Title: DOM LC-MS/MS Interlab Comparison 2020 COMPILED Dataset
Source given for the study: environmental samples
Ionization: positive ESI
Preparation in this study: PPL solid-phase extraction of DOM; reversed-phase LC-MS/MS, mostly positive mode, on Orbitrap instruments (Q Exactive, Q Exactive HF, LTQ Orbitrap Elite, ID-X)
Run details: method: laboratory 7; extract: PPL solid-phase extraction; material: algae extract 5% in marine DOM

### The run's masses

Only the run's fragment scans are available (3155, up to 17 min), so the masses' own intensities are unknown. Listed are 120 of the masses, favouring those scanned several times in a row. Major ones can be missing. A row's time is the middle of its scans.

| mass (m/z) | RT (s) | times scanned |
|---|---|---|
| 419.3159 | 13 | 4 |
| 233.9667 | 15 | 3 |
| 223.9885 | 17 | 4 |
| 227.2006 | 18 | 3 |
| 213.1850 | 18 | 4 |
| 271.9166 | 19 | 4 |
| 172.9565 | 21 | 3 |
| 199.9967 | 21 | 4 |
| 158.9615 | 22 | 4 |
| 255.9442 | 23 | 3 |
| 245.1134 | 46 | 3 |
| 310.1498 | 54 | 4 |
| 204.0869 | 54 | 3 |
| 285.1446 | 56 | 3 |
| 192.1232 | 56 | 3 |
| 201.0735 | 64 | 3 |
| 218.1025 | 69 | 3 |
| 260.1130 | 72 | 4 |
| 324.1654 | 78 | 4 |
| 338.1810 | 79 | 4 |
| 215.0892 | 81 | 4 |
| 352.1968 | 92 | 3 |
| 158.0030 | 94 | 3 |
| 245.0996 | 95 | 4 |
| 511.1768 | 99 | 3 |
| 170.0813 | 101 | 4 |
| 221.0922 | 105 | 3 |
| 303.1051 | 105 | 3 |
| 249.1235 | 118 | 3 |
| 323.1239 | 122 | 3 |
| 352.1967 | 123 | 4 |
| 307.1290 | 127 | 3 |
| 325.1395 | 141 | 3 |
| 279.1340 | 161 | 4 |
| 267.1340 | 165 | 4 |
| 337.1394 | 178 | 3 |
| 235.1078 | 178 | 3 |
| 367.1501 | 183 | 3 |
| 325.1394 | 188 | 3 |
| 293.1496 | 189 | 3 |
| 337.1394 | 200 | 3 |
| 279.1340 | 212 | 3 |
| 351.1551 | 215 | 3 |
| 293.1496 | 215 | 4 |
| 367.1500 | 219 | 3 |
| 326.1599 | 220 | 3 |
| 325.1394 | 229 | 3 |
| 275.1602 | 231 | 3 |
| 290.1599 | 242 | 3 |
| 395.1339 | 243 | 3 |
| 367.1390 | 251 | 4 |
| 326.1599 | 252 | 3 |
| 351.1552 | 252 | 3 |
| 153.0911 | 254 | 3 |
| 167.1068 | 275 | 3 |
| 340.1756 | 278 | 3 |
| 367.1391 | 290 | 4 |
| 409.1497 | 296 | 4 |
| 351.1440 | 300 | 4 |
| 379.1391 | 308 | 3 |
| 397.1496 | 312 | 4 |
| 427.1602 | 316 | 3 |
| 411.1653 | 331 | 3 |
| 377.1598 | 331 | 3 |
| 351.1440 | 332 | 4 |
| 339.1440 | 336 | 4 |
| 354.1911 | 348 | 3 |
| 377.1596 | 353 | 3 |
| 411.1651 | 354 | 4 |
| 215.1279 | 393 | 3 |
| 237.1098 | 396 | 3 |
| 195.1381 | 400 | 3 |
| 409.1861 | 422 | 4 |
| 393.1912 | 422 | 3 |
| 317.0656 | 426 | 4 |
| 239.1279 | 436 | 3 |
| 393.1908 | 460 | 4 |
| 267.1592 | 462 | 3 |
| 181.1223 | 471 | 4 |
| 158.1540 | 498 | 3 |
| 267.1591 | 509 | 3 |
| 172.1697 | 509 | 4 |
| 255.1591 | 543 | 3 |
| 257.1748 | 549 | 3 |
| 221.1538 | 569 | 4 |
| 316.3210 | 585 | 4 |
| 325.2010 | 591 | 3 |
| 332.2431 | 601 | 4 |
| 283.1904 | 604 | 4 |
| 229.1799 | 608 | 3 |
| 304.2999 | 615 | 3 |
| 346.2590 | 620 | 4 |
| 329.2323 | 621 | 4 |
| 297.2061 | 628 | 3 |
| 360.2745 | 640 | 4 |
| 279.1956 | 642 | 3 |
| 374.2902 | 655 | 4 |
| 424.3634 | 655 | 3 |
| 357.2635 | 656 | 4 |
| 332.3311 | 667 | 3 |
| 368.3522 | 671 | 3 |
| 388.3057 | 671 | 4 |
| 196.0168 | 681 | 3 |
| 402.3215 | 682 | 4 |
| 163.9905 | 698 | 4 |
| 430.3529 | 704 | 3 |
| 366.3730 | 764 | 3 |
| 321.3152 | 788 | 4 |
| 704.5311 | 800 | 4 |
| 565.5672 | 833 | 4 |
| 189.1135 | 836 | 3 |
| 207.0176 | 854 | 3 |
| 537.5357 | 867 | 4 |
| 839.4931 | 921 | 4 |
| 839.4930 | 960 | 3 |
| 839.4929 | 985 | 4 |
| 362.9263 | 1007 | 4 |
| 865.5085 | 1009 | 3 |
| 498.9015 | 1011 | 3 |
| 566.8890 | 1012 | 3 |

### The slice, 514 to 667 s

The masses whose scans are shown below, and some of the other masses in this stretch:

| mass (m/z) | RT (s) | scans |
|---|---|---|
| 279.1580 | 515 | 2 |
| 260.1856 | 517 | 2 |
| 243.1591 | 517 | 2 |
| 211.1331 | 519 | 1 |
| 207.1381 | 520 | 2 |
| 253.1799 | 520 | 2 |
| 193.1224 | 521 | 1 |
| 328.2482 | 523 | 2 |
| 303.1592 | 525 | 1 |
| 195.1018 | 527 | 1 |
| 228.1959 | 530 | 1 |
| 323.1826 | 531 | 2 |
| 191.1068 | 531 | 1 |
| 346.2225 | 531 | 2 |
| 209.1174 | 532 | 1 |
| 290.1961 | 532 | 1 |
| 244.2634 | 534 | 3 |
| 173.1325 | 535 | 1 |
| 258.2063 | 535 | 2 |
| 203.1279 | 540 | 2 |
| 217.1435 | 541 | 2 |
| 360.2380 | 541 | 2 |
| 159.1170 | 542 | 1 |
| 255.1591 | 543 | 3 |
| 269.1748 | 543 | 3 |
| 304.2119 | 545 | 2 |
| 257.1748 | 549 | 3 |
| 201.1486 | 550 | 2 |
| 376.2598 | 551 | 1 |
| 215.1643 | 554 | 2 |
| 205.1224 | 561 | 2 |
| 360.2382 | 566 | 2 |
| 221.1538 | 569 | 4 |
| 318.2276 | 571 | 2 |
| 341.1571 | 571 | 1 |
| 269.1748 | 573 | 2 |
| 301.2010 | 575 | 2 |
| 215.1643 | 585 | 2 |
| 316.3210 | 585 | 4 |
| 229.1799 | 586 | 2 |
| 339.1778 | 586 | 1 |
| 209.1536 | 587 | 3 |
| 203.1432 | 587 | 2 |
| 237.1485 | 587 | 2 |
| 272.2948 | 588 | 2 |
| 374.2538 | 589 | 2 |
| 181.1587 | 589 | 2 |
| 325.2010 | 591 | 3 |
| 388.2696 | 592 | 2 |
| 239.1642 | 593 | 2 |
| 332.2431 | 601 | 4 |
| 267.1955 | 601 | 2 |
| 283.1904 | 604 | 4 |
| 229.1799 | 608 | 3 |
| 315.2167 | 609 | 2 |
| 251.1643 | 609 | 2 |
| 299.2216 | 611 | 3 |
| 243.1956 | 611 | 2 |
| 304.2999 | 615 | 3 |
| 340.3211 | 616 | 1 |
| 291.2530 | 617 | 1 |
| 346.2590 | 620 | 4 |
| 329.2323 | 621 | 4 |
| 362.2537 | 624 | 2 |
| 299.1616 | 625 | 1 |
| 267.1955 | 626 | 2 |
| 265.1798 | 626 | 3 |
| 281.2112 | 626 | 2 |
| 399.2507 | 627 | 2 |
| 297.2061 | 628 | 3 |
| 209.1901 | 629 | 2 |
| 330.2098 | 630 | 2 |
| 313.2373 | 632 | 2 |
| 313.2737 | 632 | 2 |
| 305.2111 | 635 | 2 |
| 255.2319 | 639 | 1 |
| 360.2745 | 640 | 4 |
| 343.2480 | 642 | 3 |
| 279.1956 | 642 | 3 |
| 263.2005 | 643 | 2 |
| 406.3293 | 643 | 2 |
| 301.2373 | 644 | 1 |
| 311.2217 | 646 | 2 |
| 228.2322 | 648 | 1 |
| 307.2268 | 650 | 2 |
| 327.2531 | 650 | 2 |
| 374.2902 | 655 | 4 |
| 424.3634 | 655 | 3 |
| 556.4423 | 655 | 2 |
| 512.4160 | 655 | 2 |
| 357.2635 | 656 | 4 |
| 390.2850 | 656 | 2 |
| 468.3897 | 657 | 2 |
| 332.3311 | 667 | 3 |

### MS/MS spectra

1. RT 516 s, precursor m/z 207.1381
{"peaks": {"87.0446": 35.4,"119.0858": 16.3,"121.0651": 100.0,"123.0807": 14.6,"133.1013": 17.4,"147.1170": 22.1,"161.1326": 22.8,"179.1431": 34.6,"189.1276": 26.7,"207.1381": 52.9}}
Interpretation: Composition C13H19O2+; not identified further. Confidence 1.00.
Assigned peaks: 87.0446 C4H7O2+; 119.0858 C9H11+; 121.0651 C8H9O+; 123.0807 C8H11O+; 133.1013 C10H13+; 147.1170 C11H15+; 161.1326 C12H17+; 179.1431 C12H19O+; 189.1276 C13H17O+; 207.1381 C13H19O2+ precursor

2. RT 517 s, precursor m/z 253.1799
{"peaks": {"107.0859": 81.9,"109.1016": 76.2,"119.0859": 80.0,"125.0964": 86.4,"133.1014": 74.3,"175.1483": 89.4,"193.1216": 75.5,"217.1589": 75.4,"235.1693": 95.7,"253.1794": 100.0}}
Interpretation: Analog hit: 5-hydroxyculmorin | CC1(C)C(O)CCC2(C)C3C(O)CC2(C)C(O)C31 | [M+H-H2O]+ | delta +15.9949 | +O. 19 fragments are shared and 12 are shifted. That gives C15H25O3+. Treat the relationship as a lead only.
Assigned peaks: 107.0859 C8H11+; 109.1016 C8H13+; 119.0859 C9H11+; 125.0964 C8H13O+; 133.1014 C10H13+; 175.1483 C13H19+; 217.1589 C15H21O+; 235.1693 C15H23O2+; 253.1794 C15H25O3+ precursor

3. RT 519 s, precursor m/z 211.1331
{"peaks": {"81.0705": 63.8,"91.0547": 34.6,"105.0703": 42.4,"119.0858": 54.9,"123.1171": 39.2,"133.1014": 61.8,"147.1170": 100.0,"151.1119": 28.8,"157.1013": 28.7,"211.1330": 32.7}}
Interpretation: Composition C12H19O3+; not identified further. Confidence 1.00.
Assigned peaks: 81.0705 C6H9+; 91.0547 C7H7+; 105.0703 C8H9+; 119.0858 C9H11+; 123.1171 C9H15+; 133.1014 C10H13+; 147.1170 C11H15+; 151.1119 C10H15O+; 157.1013 C12H13+; 211.1330 C12H19O3+ precursor

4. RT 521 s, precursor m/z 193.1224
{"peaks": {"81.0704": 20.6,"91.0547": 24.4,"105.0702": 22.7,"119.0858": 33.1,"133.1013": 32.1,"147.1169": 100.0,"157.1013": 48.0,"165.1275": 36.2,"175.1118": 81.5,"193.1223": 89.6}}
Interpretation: Composition C12H17O2+; not identified further. Confidence 1.00.
Assigned peaks: 81.0704 C6H9+; 91.0547 C7H7+; 105.0702 C8H9+; 119.0858 C9H11+; 133.1013 C10H13+; 147.1169 C11H15+; 157.1013 C12H13+; 165.1275 C11H17O+; 175.1118 C12H15O+; 193.1223 C12H17O2+ precursor

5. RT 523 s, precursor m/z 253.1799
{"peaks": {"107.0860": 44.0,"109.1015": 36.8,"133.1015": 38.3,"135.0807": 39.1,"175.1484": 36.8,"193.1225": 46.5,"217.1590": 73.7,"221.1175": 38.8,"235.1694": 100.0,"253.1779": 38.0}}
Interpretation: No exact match. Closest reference: 5-hydroxyculmorin, CC1(C)C(O)CCC2(C)C3C(O)CC2(C)C(O)C31 ([M+H-H2O]+ 237.1849), shifted by +15.9949 (+O). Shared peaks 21, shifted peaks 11. That gives C15H25O3+. The scaffold is a hypothesis.
Assigned peaks: 107.0860 C8H11+; 109.1015 C8H13+; 133.1015 C10H13+; 135.0807 C9H11O+; 175.1484 C13H19+; 193.1225 C12H17O2+; 217.1590 C15H21O+; 235.1694 C15H23O2+; 253.1779 C15H25O3+ precursor

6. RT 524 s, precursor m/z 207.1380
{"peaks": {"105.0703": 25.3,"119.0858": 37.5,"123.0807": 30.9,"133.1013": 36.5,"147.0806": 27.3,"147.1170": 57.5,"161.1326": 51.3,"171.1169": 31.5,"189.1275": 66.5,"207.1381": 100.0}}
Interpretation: Composition C13H19O2+; not identified further. Confidence 1.00.
Assigned peaks: 105.0703 C8H9+; 119.0858 C9H11+; 123.0807 C8H11O+; 133.1013 C10H13+; 147.0806 C10H11O+; 147.1170 C11H15+; 161.1326 C12H17+; 171.1169 C13H15+; 189.1275 C13H17O+; 207.1381 C13H19O2+ precursor

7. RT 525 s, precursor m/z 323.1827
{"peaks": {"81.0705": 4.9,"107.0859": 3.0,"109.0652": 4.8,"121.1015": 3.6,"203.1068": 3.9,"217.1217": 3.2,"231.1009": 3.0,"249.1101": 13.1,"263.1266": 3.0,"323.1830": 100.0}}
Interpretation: Composition C16H28NaO5+; not identified further. This ion alone may not settle the call. Confidence 0.96.
Assigned peaks: 81.0705 C6H9+; 107.0859 C8H11+; 109.0652 C7H9O+; 121.1015 C9H13+; 203.1068 C13H15O2+; 249.1101 C12H18NaO4+; 263.1266 C13H20NaO4+; 323.1830 C16H28NaO5+ precursor

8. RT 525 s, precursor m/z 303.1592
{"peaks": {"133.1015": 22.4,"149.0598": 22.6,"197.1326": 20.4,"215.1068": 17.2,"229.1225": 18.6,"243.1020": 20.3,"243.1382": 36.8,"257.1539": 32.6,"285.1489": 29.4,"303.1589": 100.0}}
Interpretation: Composition C18H23O4+; not identified further. Confidence 1.00.
Assigned peaks: 133.1015 C10H13+; 149.0598 C9H9O2+; 197.1326 C15H17+; 215.1068 C14H15O2+; 229.1225 C15H17O2+; 243.1020 C15H15O3+; 243.1382 C16H19O2+; 257.1539 C17H21O2+; 285.1489 C18H21O3+; 303.1589 C18H23O4+ precursor

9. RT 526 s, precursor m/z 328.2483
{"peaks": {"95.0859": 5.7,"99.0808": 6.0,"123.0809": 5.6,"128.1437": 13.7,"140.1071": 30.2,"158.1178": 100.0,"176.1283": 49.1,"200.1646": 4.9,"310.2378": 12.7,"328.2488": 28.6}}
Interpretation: [M+H]+ of C18H33NO4; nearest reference CC(C)CC1NC(=O)CCCCCCCC(C)OC(=O)CC1O, or a close isomer.
Assigned peaks: 123.0809 C8H11O+; 140.1071 C8H14NO+; 158.1178 C8H16NO2+; 176.1283 C8H18NO3+; 310.2378 C18H32NO3+; 328.2488 C18H34NO4+ precursor

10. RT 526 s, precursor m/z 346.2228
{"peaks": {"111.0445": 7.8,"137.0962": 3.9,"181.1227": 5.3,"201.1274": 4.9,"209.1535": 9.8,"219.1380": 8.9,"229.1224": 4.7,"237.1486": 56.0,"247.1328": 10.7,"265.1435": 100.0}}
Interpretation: C17H32NO6+; most likely C17H28O6 as [M+NH4]+. No structure assigned. Confidence 0.99.
Assigned peaks: 111.0445 C6H7O2+; 181.1227 C11H17O2+; 201.1274 C14H17O+; 209.1535 C13H21O2+; 219.1380 C14H19O2+; 229.1224 C15H17O2+; 237.1486 C14H21O3+; 247.1328 C15H19O3+; 265.1435 C15H21O4+

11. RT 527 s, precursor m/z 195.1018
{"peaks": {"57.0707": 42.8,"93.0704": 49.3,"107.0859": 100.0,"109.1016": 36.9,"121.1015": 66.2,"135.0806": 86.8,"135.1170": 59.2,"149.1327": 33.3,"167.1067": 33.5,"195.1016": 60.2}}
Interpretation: Composition C11H15O3+; not identified further. Confidence 1.00.
Assigned peaks: 57.0707 C4H9+; 93.0704 C7H9+; 107.0859 C8H11+; 109.1016 C8H13+; 121.1015 C9H13+; 135.0806 C9H11O+; 167.1067 C10H15O2+; 195.1016 C11H15O3+ precursor

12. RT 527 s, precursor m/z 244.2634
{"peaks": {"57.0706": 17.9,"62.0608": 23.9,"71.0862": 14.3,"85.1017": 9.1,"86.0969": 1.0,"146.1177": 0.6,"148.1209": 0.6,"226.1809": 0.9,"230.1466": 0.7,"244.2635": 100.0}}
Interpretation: C15H34NO+; most likely C15H33NO as [M+H]+. No structure assigned. Confidence 0.99.
Candidates for C15H33NO [M+H]+, with the chance of each: 2-(tridecan-2-ylamino)ethanol, CCCCCCCCCCCC(C)NCCO (0.16); something else (0.84)
Assigned peaks: 57.0706 C4H9+; 62.0608 C2H8NO+; 71.0862 C5H11+; 85.1017 C6H13+; 86.0969 C5H12N+; 244.2635 C15H34NO+ precursor

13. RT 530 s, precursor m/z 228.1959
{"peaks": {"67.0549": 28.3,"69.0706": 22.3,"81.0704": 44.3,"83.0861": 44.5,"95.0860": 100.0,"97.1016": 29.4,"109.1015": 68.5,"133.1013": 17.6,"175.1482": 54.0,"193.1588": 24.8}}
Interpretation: Composition C13H26NO2+; not identified further. Confidence 1.00. Class: Fatty Acyls.
Assigned peaks: 67.0549 C5H7+; 69.0706 C5H9+; 81.0704 C6H9+; 83.0861 C6H11+; 95.0860 C7H11+; 97.1016 C7H13+; 109.1015 C8H13+; 133.1013 C10H13+; 175.1482 C13H19+; 193.1588 C13H21O+

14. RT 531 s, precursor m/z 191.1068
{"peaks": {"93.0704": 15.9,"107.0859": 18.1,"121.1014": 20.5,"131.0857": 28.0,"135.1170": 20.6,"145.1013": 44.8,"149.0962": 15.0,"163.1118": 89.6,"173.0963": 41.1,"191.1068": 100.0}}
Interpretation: Composition C12H15O2+; not identified further. Confidence 1.00.
Assigned peaks: 93.0704 C7H9+; 107.0859 C8H11+; 121.1014 C9H13+; 131.0857 C10H11+; 135.1170 C10H15+; 145.1013 C11H13+; 149.0962 C10H13O+; 163.1118 C11H15O+; 173.0963 C12H13O+; 191.1068 C12H15O2+ precursor

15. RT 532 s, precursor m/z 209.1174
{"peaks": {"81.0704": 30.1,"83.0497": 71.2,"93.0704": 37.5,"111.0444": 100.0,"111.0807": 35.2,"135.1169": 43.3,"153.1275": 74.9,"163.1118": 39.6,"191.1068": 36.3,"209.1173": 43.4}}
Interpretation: Composition C12H17O3+; not identified further. Confidence 1.00.
Assigned peaks: 81.0704 C6H9+; 83.0497 C5H7O+; 93.0704 C7H9+; 111.0444 C6H7O2+; 111.0807 C7H11O+; 135.1169 C10H15+; 153.1275 C10H17O+; 163.1118 C11H15O+; 191.1068 C12H15O2+; 209.1173 C12H17O3+ precursor

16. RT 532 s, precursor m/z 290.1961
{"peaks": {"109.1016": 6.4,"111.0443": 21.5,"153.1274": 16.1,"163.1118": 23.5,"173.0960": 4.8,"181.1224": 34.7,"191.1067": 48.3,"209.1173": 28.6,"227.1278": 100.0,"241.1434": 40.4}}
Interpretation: C14H28NO5+; most likely C14H24O5 as [M+NH4]+. No structure assigned. Confidence 1.00.
Assigned peaks: 109.1016 C8H13+; 111.0443 C6H7O2+; 153.1274 C10H17O+; 163.1118 C11H15O+; 173.0960 C12H13O+; 181.1224 C11H17O2+; 191.1067 C12H15O2+; 209.1173 C12H17O3+; 227.1278 C12H19O4+; 241.1434 C13H21O4+

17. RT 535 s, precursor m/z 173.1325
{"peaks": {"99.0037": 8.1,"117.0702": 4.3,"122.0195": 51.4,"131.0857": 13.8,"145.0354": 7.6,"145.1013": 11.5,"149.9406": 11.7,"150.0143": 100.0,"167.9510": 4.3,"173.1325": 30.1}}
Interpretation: Composition C13H17+; not identified further. This scan alone may not settle the call. Much of the strong signal is not assigned to this ion.

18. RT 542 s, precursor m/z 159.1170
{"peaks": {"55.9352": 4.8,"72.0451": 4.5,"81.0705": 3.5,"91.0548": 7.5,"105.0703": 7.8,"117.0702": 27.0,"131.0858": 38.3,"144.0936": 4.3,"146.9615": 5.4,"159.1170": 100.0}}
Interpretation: Composition C12H15+; not identified further. Confidence 1.00.
Assigned peaks: 81.0705 C6H9+; 91.0548 C7H7+; 105.0703 C8H9+; 117.0702 C9H9+; 131.0858 C10H11+; 144.0936 C11H12+•; 159.1170 C12H15+ precursor

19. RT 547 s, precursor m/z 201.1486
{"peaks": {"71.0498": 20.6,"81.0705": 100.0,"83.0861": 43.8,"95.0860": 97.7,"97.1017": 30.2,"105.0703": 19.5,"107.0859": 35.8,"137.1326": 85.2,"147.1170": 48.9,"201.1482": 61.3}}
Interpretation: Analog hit: Brassylic acid | O=C(O)CCCCCCCCCCCC(=O)O | [M+H-H2O]+ | delta -26.0157 | -C2H2. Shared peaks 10, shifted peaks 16. That gives C11H21O3+. Treat the relationship as a lead only.
Assigned peaks: 71.0498 C4H7O+; 81.0705 C6H9+; 83.0861 C6H11+; 95.0860 C7H11+; 97.1017 C7H13+; 105.0703 C8H9+; 107.0859 C8H11+; 137.1326 C10H17+; 147.1170 C11H15+; 201.1482 C11H21O3+ precursor

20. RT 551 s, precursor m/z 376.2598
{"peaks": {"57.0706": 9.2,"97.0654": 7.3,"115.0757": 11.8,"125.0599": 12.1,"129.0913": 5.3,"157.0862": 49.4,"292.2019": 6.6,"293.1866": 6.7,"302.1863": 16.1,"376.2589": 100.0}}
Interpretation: C21H34N3O3+; most likely C21H33N3O3 as [M+H]+. No structure assigned. Confidence 0.86.
Candidates for C21H33N3O3 [M+H]+, with the chance of each: CC(C)(C)C(=O)Nc1cc(NC(=O)C(C)(C)C)cc(NC(=O)C(C)(C)C)c1 (0.27); something else (0.73)
Assigned peaks: 57.0706 C4H9+; 97.0654 C6H9O+; 115.0757 C6H11O2+; 125.0599 C7H9O2+; 129.0913 C7H13O2+; 157.0862 C8H13O3+; 292.2019 C16H26N3O2+; 293.1866 C16H25N2O3+; 302.1863 C17H24N3O2+; 376.2589 C21H34N3O3+ precursor

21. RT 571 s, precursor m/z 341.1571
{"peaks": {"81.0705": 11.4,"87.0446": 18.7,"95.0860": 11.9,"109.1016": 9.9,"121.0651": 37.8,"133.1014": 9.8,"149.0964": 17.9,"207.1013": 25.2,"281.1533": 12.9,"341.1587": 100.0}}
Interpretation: Composition C15H26NaO7+; not identified further. This ion alone may not settle the call. Confidence 0.96.
Assigned peaks: 81.0705 C6H9+; 87.0446 C4H7O2+; 95.0860 C7H11+; 109.1016 C8H13+; 121.0651 C8H9O+; 133.1014 C10H13+; 149.0964 C10H13O+; 207.1013 C12H15O3+; 341.1587 C15H26NaO7+ precursor

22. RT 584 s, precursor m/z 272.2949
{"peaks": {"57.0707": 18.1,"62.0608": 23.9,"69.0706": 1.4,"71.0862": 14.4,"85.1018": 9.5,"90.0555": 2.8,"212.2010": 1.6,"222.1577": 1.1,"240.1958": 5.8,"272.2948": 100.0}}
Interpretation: C17H38NO+; most likely C17H37NO as [M+H]+. No structure assigned. Confidence 0.96.
Candidates for C17H37NO [M+H]+, with the chance of each: CCCCCCCCCCCCCC(C)NCCO (in silico) (0.12); 2-pentadecoxyethanamine, CCCCCCCCCCCCCCCOCCN (0.10); something else (0.78)
Assigned peaks: 57.0707 C4H9+; 62.0608 C2H8NO+; 69.0706 C5H9+; 71.0862 C5H11+; 85.1018 C6H13+; 272.2948 C17H38NO+ precursor

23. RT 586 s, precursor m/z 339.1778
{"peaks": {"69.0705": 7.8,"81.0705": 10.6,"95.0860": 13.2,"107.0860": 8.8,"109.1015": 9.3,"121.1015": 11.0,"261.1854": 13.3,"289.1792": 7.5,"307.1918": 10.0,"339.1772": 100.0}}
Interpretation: Composition C16H28NaO6+; not identified further. This ion alone may not settle the call. Confidence 0.94.
Assigned peaks: 69.0705 C5H9+; 81.0705 C6H9+; 95.0860 C7H11+; 107.0860 C8H11+; 109.1015 C8H13+; 121.1015 C9H13+; 339.1772 C16H28NaO6+ precursor

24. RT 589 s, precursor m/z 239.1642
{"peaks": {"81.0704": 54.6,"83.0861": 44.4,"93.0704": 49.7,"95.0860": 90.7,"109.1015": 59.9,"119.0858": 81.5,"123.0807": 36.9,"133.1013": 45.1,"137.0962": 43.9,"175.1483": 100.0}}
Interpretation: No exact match. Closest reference: FA 13:1;O2 ([M+H-H2O]+ 227.1642), shifted by +12.0000 (+C). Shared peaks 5, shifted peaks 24. That gives C14H23O3+. Treat the relationship as a lead only.
Assigned peaks: 81.0704 C6H9+; 83.0861 C6H11+; 93.0704 C7H9+; 95.0860 C7H11+; 109.1015 C8H13+; 119.0858 C9H11+; 123.0807 C8H11O+; 133.1013 C10H13+; 137.0962 C9H13O+; 175.1483 C13H19+

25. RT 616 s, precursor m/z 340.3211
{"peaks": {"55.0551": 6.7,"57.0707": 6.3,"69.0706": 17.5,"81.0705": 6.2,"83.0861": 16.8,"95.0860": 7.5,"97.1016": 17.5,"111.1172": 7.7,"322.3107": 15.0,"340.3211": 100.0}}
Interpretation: Composition C21H42NO2+; not identified further. Confidence 1.00.
Assigned peaks: 55.0551 C4H7+; 57.0707 C4H9+; 69.0706 C5H9+; 81.0705 C6H9+; 83.0861 C6H11+; 95.0860 C7H11+; 97.1016 C7H13+; 111.1172 C8H15+; 322.3107 C21H40NO+; 340.3211 C21H42NO2+ precursor

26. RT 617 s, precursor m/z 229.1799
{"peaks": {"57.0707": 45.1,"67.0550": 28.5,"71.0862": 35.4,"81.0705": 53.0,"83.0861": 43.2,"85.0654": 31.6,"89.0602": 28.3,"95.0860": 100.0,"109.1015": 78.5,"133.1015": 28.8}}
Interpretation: C13H25O3+; most likely C13H24O3 as [M+H]+. No structure assigned. Confidence 0.89.
Assigned peaks: 57.0707 C4H9+; 67.0550 C5H7+; 71.0862 C5H11+; 81.0705 C6H9+; 83.0861 C6H11+; 85.0654 C5H9O+; 95.0860 C7H11+; 109.1015 C8H13+; 133.1015 C10H13+

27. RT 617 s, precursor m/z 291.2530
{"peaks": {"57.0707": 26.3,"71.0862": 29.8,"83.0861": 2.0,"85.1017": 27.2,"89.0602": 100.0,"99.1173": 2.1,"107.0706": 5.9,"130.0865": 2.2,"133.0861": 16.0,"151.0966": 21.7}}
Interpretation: Composition C16H35O4+; not identified further. Confidence 1.00. Class: Organooxygen compounds.
Assigned peaks: 57.0707 C4H9+; 71.0862 C5H11+; 85.1017 C6H13+; 107.0706 C4H11O3+; 151.0966 C6H15O4+

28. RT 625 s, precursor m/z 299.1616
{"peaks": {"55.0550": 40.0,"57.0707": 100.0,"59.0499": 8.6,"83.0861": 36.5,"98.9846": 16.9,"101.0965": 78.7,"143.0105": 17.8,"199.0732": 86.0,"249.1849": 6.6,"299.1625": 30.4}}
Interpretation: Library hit: Bis(2-butoxyethyl) hydrogen phosphate; C12H27O6P; [M+H]+; CCCCOCCOP(=O)(O)OCCOCCCC.
Assigned peaks: 55.0550 C4H7+; 57.0707 C4H9+ from *CCCC; 59.0499 C3H7O+; 83.0861 C6H11+; 98.9846 H4O4P+; 101.0965 C6H13O+ from *CCOCCCC; 143.0105 C2H8O5P+; 199.0732 C6H16O5P+ from *OP(=O)(O)OCCOCCCC; 299.1625 C12H28O6P+ precursor

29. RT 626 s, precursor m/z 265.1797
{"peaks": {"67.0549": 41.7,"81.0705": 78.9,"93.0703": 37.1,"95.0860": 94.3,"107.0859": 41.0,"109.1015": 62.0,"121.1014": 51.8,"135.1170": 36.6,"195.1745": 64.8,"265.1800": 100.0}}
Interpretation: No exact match. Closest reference: 4,4a-Dimethyl-6-prop-1-en-2-yl-1,3,4,5,6,7-hexahydronaphthalen-2-one, C=C(C)C1CC=C2CC(=O)CC(C)C2(C)C1 ([M+H]+ 219.1743), shifted by +46.0055 (+CH2O2). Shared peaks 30, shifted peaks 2. Formula C16H24O3, [M+H]+. The formula is firmer than the structure.
Assigned peaks: 67.0549 C5H7+; 81.0705 C6H9+; 93.0703 C7H9+; 95.0860 C7H11+; 107.0859 C8H11+; 109.1015 C8H13+; 121.1014 C9H13+; 135.1170 C10H15+; 265.1800 C16H25O3+ precursor

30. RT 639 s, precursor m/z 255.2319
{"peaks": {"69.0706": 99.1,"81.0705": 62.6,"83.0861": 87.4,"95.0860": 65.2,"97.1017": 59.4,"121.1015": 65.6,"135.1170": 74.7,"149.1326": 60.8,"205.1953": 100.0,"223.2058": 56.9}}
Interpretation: C16H31O2+; most likely C16H30O2 as [M+H]+. No structure assigned. Confidence 0.70. Class: Fatty Acyls.
Candidates for C16H32O3 [M+H-H2O]+, with the chance of each: methyl 10-hydroxypentadecanoate, CCCCCC(O)CCCCCCCCC(=O)OC (0.06); methyl 8-hydroxypentadecanoate, CCCCCCCC(O)CCCCCCC(=O)OC (0.05); methyl 7-hydroxypentadecanoate, CCCCCCCCC(O)CCCCCC(=O)OC (0.05); methyl 9-hydroxypentadecanoate, CCCCCCC(O)CCCCCCCC(=O)OC (0.05); something else (0.79)
Assigned peaks: 69.0706 C5H9+; 81.0705 C6H9+; 83.0861 C6H11+; 95.0860 C7H11+; 97.1017 C7H13+; 121.1015 C9H13+; 135.1170 C10H15+; 205.1953 C15H25+; 223.2058 C15H27O+

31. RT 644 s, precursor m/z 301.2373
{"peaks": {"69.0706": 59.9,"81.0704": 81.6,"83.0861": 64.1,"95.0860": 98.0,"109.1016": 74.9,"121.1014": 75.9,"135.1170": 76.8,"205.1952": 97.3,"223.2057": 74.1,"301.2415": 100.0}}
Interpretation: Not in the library, but it fragments like MG 16:1 offset by -28.0313 = -C2H4. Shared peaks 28, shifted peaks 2. Likely C17H32O4, observed as [M+H]+. Treat the relationship as a lead only.
Assigned peaks: 69.0706 C5H9+; 81.0704 C6H9+; 83.0861 C6H11+; 95.0860 C7H11+; 109.1016 C8H13+; 121.1014 C9H13+; 135.1170 C10H15+; 301.2415 C17H33O4+ precursor

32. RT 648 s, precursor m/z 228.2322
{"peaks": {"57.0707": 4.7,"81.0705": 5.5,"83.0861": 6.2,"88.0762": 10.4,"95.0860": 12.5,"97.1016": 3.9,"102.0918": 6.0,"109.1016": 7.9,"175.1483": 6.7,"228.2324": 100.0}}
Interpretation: C14H30NO+; most likely C14H29NO as [M+H]+. No structure assigned. Confidence 0.94.
Candidates for C14H29NO [M+H]+, with the chance of each: 2-aminotetradec-3-en-1-ol, CCCCCCCCCCC=CC(N)CO (0.14); something else (0.86)
Assigned peaks: 57.0707 C4H9+; 81.0705 C6H9+; 83.0861 C6H11+; 88.0762 C4H10NO+; 95.0860 C7H11+; 97.1016 C7H13+; 102.0918 C5H12NO+; 109.1016 C8H13+; 228.2324 C14H30NO+ precursor

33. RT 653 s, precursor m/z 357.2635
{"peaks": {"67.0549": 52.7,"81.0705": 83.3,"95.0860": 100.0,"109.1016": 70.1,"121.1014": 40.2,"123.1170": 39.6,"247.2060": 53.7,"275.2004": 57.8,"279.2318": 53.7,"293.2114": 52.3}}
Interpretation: C20H37O5+; most likely C20H36O5 as [M+H]+. No structure assigned. Confidence 0.94.
Assigned peaks: 67.0549 C5H7+; 81.0705 C6H9+; 95.0860 C7H11+; 109.1016 C8H13+; 121.1014 C9H13+; 123.1170 C9H15+; 247.2060 C17H27O+; 275.2004 C18H27O2+; 279.2318 C18H31O2+; 293.2114 C18H29O3+

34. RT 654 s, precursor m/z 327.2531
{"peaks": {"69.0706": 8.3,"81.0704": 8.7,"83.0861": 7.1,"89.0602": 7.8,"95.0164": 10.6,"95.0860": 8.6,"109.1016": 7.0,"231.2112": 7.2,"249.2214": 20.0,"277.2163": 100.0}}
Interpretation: C19H35O4+; most likely C19H34O4 as [M+H]+. No structure assigned. Confidence 0.87.
Assigned peaks: 69.0706 C5H9+; 81.0704 C6H9+; 83.0861 C6H11+; 95.0860 C7H11+; 109.1016 C8H13+; 231.2112 C17H27+; 249.2214 C17H29O+; 277.2163 C18H29O2+

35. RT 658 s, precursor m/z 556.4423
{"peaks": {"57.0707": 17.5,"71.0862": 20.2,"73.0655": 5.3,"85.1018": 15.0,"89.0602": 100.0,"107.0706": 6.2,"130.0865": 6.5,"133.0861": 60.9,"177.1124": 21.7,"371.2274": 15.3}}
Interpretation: Composition C28H62NO9+; not identified further. Confidence 1.00. Class: Organooxygen compounds.
Assigned peaks: 57.0707 C4H9+; 71.0862 C5H11+; 73.0655 C4H9O+; 85.1018 C6H13+; 89.0602 C4H9O2+; 107.0706 C4H11O3+; 133.0861 C6H13O3+; 177.1124 C8H17O4+

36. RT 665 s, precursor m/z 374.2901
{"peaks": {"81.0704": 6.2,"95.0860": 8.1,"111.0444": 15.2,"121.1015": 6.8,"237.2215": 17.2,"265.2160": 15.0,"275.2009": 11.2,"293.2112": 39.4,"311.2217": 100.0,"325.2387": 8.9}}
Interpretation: This mass peaks at the same time as that of scan 33, and together they fit one molecule, C20H36O5, as [M+H]+ there and [M+NH4]+ here. The ion is then C20H40NO5+.
Assigned peaks: 81.0704 C6H9+; 95.0860 C7H11+; 111.0444 C6H7O2+; 121.1015 C9H13+; 237.2215 C16H29O+; 275.2009 C18H27O2+; 293.2112 C18H29O3+; 311.2217 C18H31O4+; 325.2387 C19H33O4+

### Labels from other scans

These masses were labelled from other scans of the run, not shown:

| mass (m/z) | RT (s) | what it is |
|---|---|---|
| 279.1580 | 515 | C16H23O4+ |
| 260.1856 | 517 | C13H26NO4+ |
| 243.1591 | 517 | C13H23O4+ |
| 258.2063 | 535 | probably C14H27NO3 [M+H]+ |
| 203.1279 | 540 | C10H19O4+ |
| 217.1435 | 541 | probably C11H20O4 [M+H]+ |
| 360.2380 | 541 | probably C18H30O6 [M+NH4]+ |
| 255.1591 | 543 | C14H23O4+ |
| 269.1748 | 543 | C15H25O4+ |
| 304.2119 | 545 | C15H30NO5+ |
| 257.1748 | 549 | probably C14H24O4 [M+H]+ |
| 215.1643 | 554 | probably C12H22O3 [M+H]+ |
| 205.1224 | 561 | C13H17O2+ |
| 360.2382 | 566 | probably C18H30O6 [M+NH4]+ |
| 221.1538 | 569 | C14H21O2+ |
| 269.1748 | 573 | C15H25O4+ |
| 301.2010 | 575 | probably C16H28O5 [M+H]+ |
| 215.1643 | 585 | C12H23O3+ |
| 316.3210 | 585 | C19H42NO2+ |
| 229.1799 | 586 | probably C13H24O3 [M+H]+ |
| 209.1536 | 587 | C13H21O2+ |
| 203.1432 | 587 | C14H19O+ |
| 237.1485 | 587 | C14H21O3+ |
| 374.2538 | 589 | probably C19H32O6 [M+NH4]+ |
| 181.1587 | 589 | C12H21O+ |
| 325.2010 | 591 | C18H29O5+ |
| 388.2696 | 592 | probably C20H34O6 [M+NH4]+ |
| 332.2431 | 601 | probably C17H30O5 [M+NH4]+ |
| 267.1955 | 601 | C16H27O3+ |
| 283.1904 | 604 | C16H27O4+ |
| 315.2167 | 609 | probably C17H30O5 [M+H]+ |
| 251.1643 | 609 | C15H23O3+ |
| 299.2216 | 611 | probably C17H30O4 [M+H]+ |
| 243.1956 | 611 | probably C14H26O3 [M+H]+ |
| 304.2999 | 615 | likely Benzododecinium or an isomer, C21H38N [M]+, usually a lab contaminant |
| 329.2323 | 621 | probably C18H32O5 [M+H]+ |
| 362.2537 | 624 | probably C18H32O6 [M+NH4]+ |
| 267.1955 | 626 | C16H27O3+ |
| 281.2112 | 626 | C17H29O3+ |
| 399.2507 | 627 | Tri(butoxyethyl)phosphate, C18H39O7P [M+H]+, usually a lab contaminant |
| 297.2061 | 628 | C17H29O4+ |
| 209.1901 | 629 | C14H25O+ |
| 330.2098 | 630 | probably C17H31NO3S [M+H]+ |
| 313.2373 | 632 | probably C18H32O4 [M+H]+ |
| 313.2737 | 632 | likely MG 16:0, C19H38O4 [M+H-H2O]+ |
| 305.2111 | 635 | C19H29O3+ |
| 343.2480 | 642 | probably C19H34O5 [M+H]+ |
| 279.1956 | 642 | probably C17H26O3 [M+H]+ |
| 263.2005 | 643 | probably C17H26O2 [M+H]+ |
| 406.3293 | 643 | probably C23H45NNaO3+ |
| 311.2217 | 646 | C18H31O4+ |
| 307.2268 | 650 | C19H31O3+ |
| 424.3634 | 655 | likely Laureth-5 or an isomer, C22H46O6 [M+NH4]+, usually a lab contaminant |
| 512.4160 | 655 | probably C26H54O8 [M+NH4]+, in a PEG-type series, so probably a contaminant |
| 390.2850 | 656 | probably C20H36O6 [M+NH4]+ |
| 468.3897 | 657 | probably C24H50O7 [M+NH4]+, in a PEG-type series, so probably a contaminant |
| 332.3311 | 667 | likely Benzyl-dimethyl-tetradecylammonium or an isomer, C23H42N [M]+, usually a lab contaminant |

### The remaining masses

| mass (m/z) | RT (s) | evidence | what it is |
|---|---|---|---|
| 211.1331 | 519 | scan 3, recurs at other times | C12H19O3+ (perhaps background, or a peak's tail) |
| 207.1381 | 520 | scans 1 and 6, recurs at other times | C13H19O2+ (perhaps background, or a peak's tail) |
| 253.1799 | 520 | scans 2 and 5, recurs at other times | C15H25O3+ (perhaps background, or a peak's tail) |
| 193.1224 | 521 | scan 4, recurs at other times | C12H17O2+ (perhaps background, or a peak's tail) |
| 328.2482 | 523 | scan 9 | tentatively CC(C)CC1NC(=O)CCCCCCCC(C)OC(=O)CC1O or an isomer, C18H33NO4 [M+H]+ |
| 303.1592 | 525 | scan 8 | C18H23O4+ |
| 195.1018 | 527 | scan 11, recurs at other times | C11H15O3+ (perhaps background, or a peak's tail) |
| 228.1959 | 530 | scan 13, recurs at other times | C13H26NO2+ (perhaps background, or a peak's tail) |
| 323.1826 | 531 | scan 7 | probably C16H28NaO5+ |
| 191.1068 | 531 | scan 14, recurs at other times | C12H15O2+ (perhaps background, or a peak's tail) |
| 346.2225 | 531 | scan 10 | probably C17H28O6 [M+NH4]+ |
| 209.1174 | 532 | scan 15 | C12H17O3+ |
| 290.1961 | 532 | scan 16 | probably C14H24O5 [M+NH4]+ |
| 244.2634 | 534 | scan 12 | probably C15H33NO [M+H]+ |
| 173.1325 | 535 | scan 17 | probably C13H17+ (the spectrum may be mixed) |
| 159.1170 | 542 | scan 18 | C12H15+ |
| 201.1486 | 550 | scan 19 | C11H21O3+ |
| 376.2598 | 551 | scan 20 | probably C21H33N3O3 [M+H]+ |
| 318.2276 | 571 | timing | probably [M+NH4]+ of the molecule that gives 301.2010 (C16H28O5) |
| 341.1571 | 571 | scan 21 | probably C15H26NaO7+ |
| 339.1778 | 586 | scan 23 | probably C16H28NaO6+ |
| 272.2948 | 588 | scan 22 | probably C17H37NO [M+H]+ |
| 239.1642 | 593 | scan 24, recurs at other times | C14H23O3+ (perhaps background, or a peak's tail) |
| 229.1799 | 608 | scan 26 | probably C13H24O3 [M+H]+ |
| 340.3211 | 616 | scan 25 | C21H42NO2+ |
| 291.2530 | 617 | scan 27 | C16H35O4+ |
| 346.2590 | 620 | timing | probably [M+NH4]+ of the molecule that gives 329.2323 (C18H32O5) |
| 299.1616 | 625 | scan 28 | putatively Bis(2-butoxyethyl) hydrogen phosphate, C12H27O6P [M+H]+, usually a lab contaminant |
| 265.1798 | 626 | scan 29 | probably C16H24O3 [M+H]+ |
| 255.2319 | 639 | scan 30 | probably C16H30O2 [M+H]+ |
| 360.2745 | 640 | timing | probably [M+NH4]+ of the molecule that gives 343.2480 (C19H34O5) |
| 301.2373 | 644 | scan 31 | probably C17H32O4 [M+H]+ |
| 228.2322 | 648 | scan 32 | probably C14H29NO [M+H]+ |
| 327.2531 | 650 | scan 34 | probably C19H34O4 [M+H]+ |
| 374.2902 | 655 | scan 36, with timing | probably [M+NH4]+ of the molecule that gives 357.2635 (C20H36O5) |
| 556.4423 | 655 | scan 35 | C28H62NO9+, in a PEG-type series, so probably a contaminant |
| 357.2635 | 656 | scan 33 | probably C20H36O5 [M+H]+ |

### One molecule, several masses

- At 575 s, 2 masses probably come from one molecule, C16H28O5: 301.2010 [M+H]+ and 318.2276 [M+NH4]+.
- At 621 s, 2 masses probably come from one molecule, C18H32O5: 329.2323 [M+H]+ and 346.2590 [M+NH4]+.
- At 642 s, 2 masses probably come from one molecule, C19H34O5: 343.2480 [M+H]+ and 360.2745 [M+NH4]+.
- At 656 s, 2 masses probably come from one molecule, C20H36O5: 357.2635 [M+H]+ and 374.2902 [M+NH4]+.